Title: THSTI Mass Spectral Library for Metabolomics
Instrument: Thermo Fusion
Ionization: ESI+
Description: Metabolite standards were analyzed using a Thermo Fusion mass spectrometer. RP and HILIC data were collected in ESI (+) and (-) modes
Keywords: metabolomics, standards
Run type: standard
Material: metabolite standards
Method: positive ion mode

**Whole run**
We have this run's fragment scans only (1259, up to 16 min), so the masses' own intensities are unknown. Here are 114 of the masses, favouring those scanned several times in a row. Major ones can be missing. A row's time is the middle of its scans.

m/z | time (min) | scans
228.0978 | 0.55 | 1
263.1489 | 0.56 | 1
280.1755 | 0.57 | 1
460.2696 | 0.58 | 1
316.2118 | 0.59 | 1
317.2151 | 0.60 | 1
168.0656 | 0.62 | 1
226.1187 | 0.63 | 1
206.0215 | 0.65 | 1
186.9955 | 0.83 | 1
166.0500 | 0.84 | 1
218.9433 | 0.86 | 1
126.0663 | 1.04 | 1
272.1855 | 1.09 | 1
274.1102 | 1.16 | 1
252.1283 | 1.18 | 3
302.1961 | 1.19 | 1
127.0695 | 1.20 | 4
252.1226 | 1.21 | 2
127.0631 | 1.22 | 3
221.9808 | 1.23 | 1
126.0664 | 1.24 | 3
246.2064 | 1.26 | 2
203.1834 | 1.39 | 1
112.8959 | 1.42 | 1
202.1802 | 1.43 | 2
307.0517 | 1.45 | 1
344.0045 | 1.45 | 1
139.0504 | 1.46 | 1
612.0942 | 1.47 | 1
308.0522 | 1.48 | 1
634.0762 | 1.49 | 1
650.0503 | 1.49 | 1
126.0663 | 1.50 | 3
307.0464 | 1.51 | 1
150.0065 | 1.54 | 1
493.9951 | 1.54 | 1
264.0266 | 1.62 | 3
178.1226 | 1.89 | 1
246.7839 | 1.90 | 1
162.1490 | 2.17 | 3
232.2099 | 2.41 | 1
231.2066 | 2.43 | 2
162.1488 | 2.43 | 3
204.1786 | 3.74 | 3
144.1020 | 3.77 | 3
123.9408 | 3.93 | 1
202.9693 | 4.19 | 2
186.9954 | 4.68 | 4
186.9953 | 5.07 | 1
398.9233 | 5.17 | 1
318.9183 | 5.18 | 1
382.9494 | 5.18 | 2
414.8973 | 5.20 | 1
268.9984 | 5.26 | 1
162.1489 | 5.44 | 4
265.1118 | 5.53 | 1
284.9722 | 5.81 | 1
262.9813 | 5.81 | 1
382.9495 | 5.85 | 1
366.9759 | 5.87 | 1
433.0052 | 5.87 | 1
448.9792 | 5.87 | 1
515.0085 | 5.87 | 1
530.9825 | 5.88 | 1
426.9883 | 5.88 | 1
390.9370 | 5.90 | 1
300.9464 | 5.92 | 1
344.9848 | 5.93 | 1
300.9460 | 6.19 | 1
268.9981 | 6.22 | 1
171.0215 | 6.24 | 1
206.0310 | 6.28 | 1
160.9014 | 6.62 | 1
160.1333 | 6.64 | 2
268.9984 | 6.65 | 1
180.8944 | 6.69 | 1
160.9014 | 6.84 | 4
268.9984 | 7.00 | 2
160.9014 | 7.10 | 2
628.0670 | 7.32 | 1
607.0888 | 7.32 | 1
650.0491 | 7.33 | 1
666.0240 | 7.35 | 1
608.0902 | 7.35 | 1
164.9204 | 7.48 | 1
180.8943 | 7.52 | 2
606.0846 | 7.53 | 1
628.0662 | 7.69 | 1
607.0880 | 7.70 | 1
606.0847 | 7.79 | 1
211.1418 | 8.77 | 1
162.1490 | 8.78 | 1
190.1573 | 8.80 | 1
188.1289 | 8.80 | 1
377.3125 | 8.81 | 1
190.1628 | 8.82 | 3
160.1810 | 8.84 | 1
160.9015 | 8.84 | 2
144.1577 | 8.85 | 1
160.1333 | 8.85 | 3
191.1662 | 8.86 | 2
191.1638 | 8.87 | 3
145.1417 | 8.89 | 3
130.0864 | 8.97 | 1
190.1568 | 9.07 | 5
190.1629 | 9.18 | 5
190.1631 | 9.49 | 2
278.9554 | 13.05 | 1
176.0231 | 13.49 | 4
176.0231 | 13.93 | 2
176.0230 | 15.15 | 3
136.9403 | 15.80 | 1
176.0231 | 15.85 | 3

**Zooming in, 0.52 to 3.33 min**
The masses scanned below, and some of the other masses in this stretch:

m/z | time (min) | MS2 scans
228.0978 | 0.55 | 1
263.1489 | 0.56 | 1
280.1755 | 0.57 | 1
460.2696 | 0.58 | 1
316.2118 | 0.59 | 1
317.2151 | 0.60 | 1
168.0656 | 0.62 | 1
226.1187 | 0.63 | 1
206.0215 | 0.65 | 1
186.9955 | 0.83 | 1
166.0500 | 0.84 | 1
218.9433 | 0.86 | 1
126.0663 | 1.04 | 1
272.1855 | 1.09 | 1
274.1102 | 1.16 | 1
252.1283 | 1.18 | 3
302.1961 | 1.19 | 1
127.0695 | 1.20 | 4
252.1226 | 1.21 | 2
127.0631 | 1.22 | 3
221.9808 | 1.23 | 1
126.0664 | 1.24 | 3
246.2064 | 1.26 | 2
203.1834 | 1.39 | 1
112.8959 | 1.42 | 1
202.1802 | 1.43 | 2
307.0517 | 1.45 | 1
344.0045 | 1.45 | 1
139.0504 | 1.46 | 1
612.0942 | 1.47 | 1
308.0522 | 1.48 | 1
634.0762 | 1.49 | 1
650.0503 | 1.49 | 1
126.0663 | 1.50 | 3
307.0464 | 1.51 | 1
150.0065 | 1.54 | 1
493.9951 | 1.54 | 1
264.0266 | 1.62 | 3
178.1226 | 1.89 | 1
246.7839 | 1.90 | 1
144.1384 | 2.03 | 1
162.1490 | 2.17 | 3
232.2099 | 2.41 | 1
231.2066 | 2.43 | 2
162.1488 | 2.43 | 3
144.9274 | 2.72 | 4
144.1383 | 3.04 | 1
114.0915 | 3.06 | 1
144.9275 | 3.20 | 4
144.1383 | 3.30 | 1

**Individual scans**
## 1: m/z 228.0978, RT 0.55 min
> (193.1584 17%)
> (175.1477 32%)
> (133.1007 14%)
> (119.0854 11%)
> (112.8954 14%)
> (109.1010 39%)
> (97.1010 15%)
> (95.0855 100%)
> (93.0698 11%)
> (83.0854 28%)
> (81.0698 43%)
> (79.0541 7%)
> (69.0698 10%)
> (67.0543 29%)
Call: Formula candidates: C9H14N3O4+ 0.29. Fragments with one fitting formula: 133.1007 C10H13+, 119.0854 C9H11+, 109.1010 C8H13+, 97.1010 C7H13+, 95.0855 C7H11+, 93.0698 C7H9+, 83.0854 C6H11+, 81.0698 C6H9+, 79.0541 C6H7+, 69.0698 C5H9+, 67.0543 C5H7+.

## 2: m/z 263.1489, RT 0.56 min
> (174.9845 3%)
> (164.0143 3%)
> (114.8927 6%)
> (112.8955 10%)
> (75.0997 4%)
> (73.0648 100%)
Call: Composition C12H23O6+; not identified further. (p = 1.00).
Peak formulas, by exact mass: 73.0648 C4H9O+
Chance of each structure for C12H22O6 [M+H]+: Etoglucid, C(COCCOCC1CO1)OCCOCC1CO1, p=15%; not listed, p=85%

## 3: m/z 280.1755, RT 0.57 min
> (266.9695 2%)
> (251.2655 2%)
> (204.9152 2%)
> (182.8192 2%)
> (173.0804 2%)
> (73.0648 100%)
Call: Composition C12H26NO6+; not identified further. (p = 0.99).
Peak formulas, by exact mass: 73.0648 C4H9O+

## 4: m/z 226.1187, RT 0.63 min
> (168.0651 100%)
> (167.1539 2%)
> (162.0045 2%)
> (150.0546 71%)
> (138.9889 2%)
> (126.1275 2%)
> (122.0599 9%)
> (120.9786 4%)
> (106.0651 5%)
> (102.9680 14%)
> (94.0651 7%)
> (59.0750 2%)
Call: Best ion formula, uncertain: C10H16N3O3+. This ion alone may not settle the call. (p = 0.79).
Peak formulas, by exact mass: 168.0651 C8H10NO3+ loss of C2H6N2; 150.0546 C8H8NO2+ loss of C2H8N2O; 122.0599 C7H8NO+; 106.0651 C7H8N+; 94.0651 C6H8N+

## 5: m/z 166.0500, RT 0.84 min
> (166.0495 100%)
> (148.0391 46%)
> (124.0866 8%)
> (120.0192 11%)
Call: Ion C8H8NO3+, likely [M+H]+ of C8H7NO3; structure open. (p = 0.92).
Peak formulas, by exact mass: 166.0495 C8H8NO3+ precursor; 148.0391 C8H6NO2+ loss of H2O
Chance of each structure for C8H7NO3 [M+H]+: 3-hydroxy-2,3-dihydro-1H-indole-5,6-dione, O=C1C=C2NCC(O)C2=CC1=O, p=7%; 1H-pyrrolo[2,1-c][1,4]oxazine-6-carboxylic acid, O=C(O)c1ccc2n1C=COC2, p=5%; not listed, p=88%

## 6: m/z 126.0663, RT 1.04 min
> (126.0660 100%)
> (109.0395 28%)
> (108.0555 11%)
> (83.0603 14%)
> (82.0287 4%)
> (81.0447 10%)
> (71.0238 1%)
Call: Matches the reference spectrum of 5-methylcytosine. Formula C5H7N3O, ion [M+H]+, structure Cc1cnc(O)[nH]c1=N.
Peak formulas, by exact mass: 126.0660 C5H8N3O+ precursor; 109.0395 C5H5N2O+ loss of NH3; 108.0555 C5H6N3+ loss of H2O; 83.0603 C4H7N2+ loss of HNCO; 82.0287 C4H4NO+ loss of CH4N2; 81.0447 C4H5N2+ loss of CH3NO

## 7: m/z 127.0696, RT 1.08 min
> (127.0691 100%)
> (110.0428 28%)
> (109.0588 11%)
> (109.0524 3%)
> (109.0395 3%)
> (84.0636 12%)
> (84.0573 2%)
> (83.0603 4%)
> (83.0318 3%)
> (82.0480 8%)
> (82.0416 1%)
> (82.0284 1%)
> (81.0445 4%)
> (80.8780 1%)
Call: Composition C5H8N3O+; not identified further. The selected precursor is its M+1 isotope peak.

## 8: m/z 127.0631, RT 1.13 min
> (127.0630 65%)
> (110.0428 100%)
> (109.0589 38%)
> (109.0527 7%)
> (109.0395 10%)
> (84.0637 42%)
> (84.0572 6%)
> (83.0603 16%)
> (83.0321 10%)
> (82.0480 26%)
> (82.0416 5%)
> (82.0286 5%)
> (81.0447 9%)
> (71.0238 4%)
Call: Fragments with one fitting formula: 83.0603 C4H7N2+, 81.0447 C4H5N2+.

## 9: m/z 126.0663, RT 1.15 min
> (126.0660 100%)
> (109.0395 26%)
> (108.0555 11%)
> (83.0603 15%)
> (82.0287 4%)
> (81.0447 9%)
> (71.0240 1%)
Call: C5H7N3O, seen as [M+H]+. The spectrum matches 5-methylcytosine, Cc1cnc(O)[nH]c1=N (MSI level 2).
Peak formulas, by exact mass: 126.0660 C5H8N3O+ precursor; 109.0395 C5H5N2O+ loss of NH3; 108.0555 C5H6N3+ loss of H2O; 83.0603 C4H7N2+ loss of HNCO; 82.0287 C4H4NO+ loss of CH4N2; 81.0447 C4H5N2+ loss of CH3NO

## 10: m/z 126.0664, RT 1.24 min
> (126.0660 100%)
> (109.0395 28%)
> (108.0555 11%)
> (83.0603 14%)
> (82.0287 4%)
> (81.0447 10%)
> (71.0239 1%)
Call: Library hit: 5-methylcytosine; C5H7N3O; [M+H]+; Cc1cnc(O)[nH]c1=N.
Peak formulas, by exact mass: 126.0660 C5H8N3O+ precursor; 109.0395 C5H5N2O+ loss of NH3; 108.0555 C5H6N3+ loss of H2O; 83.0603 C4H7N2+ loss of HNCO; 82.0287 C4H4NO+ loss of CH4N2; 81.0447 C4H5N2+ loss of CH3NO

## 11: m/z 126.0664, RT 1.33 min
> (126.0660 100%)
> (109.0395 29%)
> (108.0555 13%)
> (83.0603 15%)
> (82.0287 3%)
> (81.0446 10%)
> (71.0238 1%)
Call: Composition C5H8N3O+; not identified further. (p = 1.00).
Peak formulas, by exact mass: 126.0660 C5H8N3O+ precursor; 109.0395 C5H5N2O+ loss of NH3; 108.0555 C5H6N3+ loss of H2O; 83.0603 C4H7N2+ loss of HNCO; 82.0287 C4H4NO+ loss of CH4N2; 81.0446 C4H5N2+ loss of CH3NO

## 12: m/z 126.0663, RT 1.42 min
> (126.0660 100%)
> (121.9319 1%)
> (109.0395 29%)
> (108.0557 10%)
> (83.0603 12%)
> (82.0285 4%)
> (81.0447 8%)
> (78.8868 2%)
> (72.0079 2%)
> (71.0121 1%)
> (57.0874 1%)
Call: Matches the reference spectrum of 5-methylcytosine. Formula C5H7N3O, ion [M+H]+, structure Cc1cnc(O)[nH]c1=N.
Peak formulas, by exact mass: 126.0660 C5H8N3O+ precursor; 109.0395 C5H5N2O+ loss of NH3; 108.0557 C5H6N3+ loss of H2O; 83.0603 C4H7N2+ loss of HNCO; 82.0285 C4H4NO+ loss of CH4N2; 81.0447 C4H5N2+ loss of CH3NO

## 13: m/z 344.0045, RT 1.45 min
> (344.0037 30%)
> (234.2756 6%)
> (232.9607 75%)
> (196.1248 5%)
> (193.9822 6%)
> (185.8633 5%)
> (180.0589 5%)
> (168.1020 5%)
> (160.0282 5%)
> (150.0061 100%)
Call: Formula candidates: C7H12N3O9P2+ 0.31; C13H8ClN3NaO5+ 0.11.

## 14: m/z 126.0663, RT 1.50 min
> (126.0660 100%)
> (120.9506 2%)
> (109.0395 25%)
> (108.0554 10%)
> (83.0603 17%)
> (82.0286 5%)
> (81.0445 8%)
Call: [M+H]+, C5H7N3O, Cc1cnc(O)[nH]c1=N, 5-methylcytosine [level 2].
Peak formulas, by exact mass: 126.0660 C5H8N3O+ precursor; 109.0395 C5H5N2O+ loss of NH3; 108.0554 C5H6N3+ loss of H2O; 83.0603 C4H7N2+ loss of HNCO; 82.0286 C4H4NO+ loss of CH4N2; 81.0445 C4H5N2+ loss of CH3NO

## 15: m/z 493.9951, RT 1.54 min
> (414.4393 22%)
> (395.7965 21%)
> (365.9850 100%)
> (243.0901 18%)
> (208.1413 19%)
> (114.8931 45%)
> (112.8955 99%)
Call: Likely inorganic or metal-containing ion. (p = 0.65)

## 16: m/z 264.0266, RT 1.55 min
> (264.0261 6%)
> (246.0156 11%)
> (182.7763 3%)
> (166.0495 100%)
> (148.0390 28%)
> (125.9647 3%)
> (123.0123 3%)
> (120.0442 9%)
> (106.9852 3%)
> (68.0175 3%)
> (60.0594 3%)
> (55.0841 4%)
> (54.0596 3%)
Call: Ion C8H11NO7P+, likely [M+H]+ of C8H10NO7P; structure open. (p = 0.97). Likely class: Pyridines and derivatives.
Peak formulas, by exact mass: 264.0261 C8H11NO7P+ precursor; 246.0156 C8H9NO6P+ loss of H2O; 166.0495 C8H8NO3+ loss of H3PO4; 120.0442 C7H6NO+
Chance of each structure for C8H10NO7P [M+H]+: Cc1ncc(COP(=O)(O)O)c(C(=O)O)c1O, p=10%; O=Cc1c(CO)cnc(COP(=O)(O)O)c1O (in silico), p=6%; O=Cc1c(COP(=O)(O)O)cnc(CO)c1O, p=5%; not listed, p=79%

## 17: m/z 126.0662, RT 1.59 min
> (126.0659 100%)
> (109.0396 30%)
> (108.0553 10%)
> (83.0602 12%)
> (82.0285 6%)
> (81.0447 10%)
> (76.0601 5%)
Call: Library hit: 5-methylcytosine; C5H7N3O; [M+H]+; Cc1cnc(O)[nH]c1=N.
Peak formulas, by exact mass: 126.0659 C5H8N3O+ precursor; 109.0396 C5H5N2O+ loss of NH3; 108.0553 C5H6N3+ loss of H2O; 83.0602 C4H7N2+ loss of HNCO; 82.0285 C4H4NO+ loss of CH4N2; 81.0447 C4H5N2+ loss of CH3NO

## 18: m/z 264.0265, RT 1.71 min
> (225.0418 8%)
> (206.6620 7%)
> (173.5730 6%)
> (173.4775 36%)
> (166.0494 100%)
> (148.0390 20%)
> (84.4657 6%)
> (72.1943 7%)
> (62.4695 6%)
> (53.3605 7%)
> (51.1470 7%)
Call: Ion C8H11NO7P+, likely [M+H]+ of C8H10NO7P; structure open. This scan alone may not settle the call. (p = 0.88).
Peak formulas, by exact mass: 166.0494 C8H8NO3+ loss of H3PO4
Chance of each structure for C8H10NO7P [M+H]+: Cc1ncc(COP(=O)(O)O)c(C(=O)O)c1O, p=8%; O=Cc1c(CO)cnc(COP(=O)(O)O)c1O (in silico), p=5%; O=Cc1c(COP(=O)(O)O)cnc(CO)c1O, p=4%; not listed, p=83%

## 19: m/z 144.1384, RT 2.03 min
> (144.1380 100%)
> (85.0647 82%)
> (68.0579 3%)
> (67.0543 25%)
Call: Composition C8H18NO+; not identified further. (p = 1.00).
Peak formulas, by exact mass: 144.1380 C8H18NO+ precursor; 85.0647 C5H9O+ loss of C3H9N; 67.0543 C5H7+

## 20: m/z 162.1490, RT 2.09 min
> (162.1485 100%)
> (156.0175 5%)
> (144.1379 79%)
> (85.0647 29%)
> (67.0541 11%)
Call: Composition C8H20NO2+; not identified further. (p = 0.98).
Peak formulas, by exact mass: 162.1485 C8H20NO2+ precursor; 144.1379 C8H18NO+ loss of H2O; 85.0647 C5H9O+; 67.0541 C5H7+

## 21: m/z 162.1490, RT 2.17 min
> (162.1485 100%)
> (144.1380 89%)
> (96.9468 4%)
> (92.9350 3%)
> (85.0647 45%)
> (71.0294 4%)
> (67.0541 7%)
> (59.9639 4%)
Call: Composition C8H20NO2+; not identified further. (p = 0.98).
Peak formulas, by exact mass: 162.1485 C8H20NO2+ precursor; 144.1380 C8H18NO+ loss of H2O; 85.0647 C5H9O+; 67.0541 C5H7+

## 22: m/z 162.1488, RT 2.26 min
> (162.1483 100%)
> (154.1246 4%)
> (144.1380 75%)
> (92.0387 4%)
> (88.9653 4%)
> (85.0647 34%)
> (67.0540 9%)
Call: Composition C8H20NO2+; not identified further. (p = 0.98).
Peak formulas, by exact mass: 162.1483 C8H20NO2+ precursor; 144.1380 C8H18NO+ loss of H2O; 85.0647 C5H9O+; 67.0540 C5H7+

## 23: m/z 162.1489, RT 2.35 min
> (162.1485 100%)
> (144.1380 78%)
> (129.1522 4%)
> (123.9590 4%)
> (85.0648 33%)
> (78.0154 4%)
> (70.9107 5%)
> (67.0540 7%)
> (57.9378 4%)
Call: Composition C8H20NO2+; not identified further. (p = 0.98).
Peak formulas, by exact mass: 162.1485 C8H20NO2+ precursor; 144.1380 C8H18NO+ loss of H2O; 85.0648 C5H9O+; 67.0540 C5H7+

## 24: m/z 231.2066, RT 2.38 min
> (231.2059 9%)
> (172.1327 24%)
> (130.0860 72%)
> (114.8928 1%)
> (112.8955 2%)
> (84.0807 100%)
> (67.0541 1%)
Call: Composition C12H27N2O2+; not identified further. (p = 0.98).
Peak formulas, by exact mass: 231.2059 C12H27N2O2+ precursor; 172.1327 C9H18NO2+ loss of C3H9N; 130.0860 C6H12NO2+; 84.0807 C5H10N+

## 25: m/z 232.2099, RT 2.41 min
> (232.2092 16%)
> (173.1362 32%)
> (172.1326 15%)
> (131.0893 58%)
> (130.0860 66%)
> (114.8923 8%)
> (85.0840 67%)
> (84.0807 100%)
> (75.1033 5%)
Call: Composition C12H27N2O2+; not identified further. The selected precursor is its M+1 isotope peak. (p = 0.96)

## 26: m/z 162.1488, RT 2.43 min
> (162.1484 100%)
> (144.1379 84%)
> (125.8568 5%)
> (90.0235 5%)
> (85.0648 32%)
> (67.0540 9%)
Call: Composition C8H20NO2+; not identified further. (p = 0.98).
Peak formulas, by exact mass: 162.1484 C8H20NO2+ precursor; 144.1379 C8H18NO+ loss of H2O; 85.0648 C5H9O+; 67.0540 C5H7+

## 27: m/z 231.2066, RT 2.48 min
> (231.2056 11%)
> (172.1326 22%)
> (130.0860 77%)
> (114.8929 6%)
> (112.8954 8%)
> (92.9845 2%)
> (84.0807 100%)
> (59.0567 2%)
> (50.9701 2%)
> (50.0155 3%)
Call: Composition C12H27N2O2+; not identified further. (p = 0.98).
Peak formulas, by exact mass: 231.2056 C12H27N2O2+ precursor; 172.1326 C9H18NO2+ loss of C3H9N; 130.0860 C6H12NO2+; 84.0807 C5H10N+

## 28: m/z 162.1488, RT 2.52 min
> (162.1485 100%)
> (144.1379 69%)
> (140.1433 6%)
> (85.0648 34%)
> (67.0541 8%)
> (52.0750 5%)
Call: Composition C8H20NO2+; not identified further. (p = 0.98).
Peak formulas, by exact mass: 162.1485 C8H20NO2+ precursor; 144.1379 C8H18NO+ loss of H2O; 85.0648 C5H9O+; 67.0541 C5H7+

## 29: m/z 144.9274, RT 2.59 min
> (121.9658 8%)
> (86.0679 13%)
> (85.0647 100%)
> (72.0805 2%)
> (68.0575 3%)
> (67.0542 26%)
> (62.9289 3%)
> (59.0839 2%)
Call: Unassigned.

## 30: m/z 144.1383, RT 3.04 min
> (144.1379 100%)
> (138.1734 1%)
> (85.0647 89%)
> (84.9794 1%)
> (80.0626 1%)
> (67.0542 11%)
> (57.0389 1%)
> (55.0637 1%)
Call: Composition C8H18NO+; not identified further. (p = 0.99).
Peak formulas, by exact mass: 144.1379 C8H18NO+ precursor; 85.0647 C5H9O+ loss of C3H9N; 67.0542 C5H7+

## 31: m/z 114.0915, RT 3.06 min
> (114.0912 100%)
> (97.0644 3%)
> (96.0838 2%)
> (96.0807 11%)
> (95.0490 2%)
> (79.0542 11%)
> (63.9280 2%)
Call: Composition C6H12NO+; not identified further. (p = 1.00).
Peak formulas, by exact mass: 114.0912 C6H12NO+ precursor; 97.0644 C6H9O+ loss of NH3; 96.0807 C6H10N+ loss of H2O; 79.0542 C6H7+ loss of H2O + NH3

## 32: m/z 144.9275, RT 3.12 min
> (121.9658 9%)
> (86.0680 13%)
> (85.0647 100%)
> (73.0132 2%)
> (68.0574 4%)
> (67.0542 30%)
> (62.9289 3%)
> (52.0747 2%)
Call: Unassigned.

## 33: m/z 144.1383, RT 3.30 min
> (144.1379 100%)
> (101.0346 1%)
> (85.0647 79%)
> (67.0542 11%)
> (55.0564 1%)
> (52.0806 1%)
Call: Composition C8H18NO+; not identified further. (p = 1.00).
Peak formulas, by exact mass: 144.1379 C8H18NO+ precursor; 85.0647 C5H9O+ loss of C3H9N; 67.0542 C5H7+

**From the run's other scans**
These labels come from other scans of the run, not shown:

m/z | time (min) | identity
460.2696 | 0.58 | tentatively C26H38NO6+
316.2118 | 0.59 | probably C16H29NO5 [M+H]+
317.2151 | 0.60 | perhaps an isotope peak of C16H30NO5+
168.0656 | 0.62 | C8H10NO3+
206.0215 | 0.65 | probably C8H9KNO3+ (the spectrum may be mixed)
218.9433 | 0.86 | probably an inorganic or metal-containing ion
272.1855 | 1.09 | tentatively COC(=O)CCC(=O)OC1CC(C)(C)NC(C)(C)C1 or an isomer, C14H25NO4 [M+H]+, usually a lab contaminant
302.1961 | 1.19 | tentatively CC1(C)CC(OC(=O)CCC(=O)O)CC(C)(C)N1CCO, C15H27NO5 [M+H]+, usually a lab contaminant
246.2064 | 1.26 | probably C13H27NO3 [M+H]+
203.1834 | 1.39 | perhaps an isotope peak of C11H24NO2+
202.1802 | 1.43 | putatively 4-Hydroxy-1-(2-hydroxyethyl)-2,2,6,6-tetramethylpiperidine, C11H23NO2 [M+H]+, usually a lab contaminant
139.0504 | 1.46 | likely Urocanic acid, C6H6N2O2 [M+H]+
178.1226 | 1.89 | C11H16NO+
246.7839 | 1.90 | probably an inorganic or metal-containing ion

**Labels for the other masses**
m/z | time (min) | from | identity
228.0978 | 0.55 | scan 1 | unknown
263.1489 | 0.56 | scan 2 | C12H23O6+
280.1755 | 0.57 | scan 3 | C12H26NO6+
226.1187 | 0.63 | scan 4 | tentatively C10H16N3O3+
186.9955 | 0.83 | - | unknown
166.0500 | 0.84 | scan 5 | probably C8H7NO3 [M+H]+
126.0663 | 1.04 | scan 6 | putatively 5-methylcytosine, C5H7N3O [M+H]+
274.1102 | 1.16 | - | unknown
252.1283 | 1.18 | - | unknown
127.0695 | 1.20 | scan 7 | perhaps an isotope peak of C5H8N3O+
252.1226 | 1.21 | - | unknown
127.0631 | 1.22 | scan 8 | unknown
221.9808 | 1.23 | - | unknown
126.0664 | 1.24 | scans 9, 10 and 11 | putatively 5-methylcytosine, C5H7N3O [M+H]+
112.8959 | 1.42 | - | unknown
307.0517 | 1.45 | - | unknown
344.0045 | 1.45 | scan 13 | unknown
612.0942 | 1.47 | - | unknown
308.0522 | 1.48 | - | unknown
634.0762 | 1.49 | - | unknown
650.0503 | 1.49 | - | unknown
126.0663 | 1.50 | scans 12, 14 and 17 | putatively 5-methylcytosine, C5H7N3O [M+H]+
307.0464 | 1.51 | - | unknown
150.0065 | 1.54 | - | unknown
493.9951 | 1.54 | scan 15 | probably an inorganic or metal-containing ion
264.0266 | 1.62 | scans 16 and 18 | probably C8H10NO7P [M+H]+
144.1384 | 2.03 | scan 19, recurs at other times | C8H18NO+ (perhaps background, or a peak's tail)
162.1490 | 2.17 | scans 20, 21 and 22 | C8H20NO2+
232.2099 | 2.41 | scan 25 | perhaps an isotope peak of C12H27N2O2+
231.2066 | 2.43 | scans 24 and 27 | C12H27N2O2+
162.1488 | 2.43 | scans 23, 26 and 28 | C8H20NO2+
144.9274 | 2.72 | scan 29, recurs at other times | unknown (perhaps background, or a peak's tail)
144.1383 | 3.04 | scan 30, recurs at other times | C8H18NO+ (perhaps background, or a peak's tail)
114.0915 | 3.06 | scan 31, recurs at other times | C6H12NO+ (perhaps background, or a peak's tail)
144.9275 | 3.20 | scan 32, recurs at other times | unknown (perhaps background, or a peak's tail)
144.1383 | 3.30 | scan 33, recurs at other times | C8H18NO+ (perhaps background, or a peak's tail)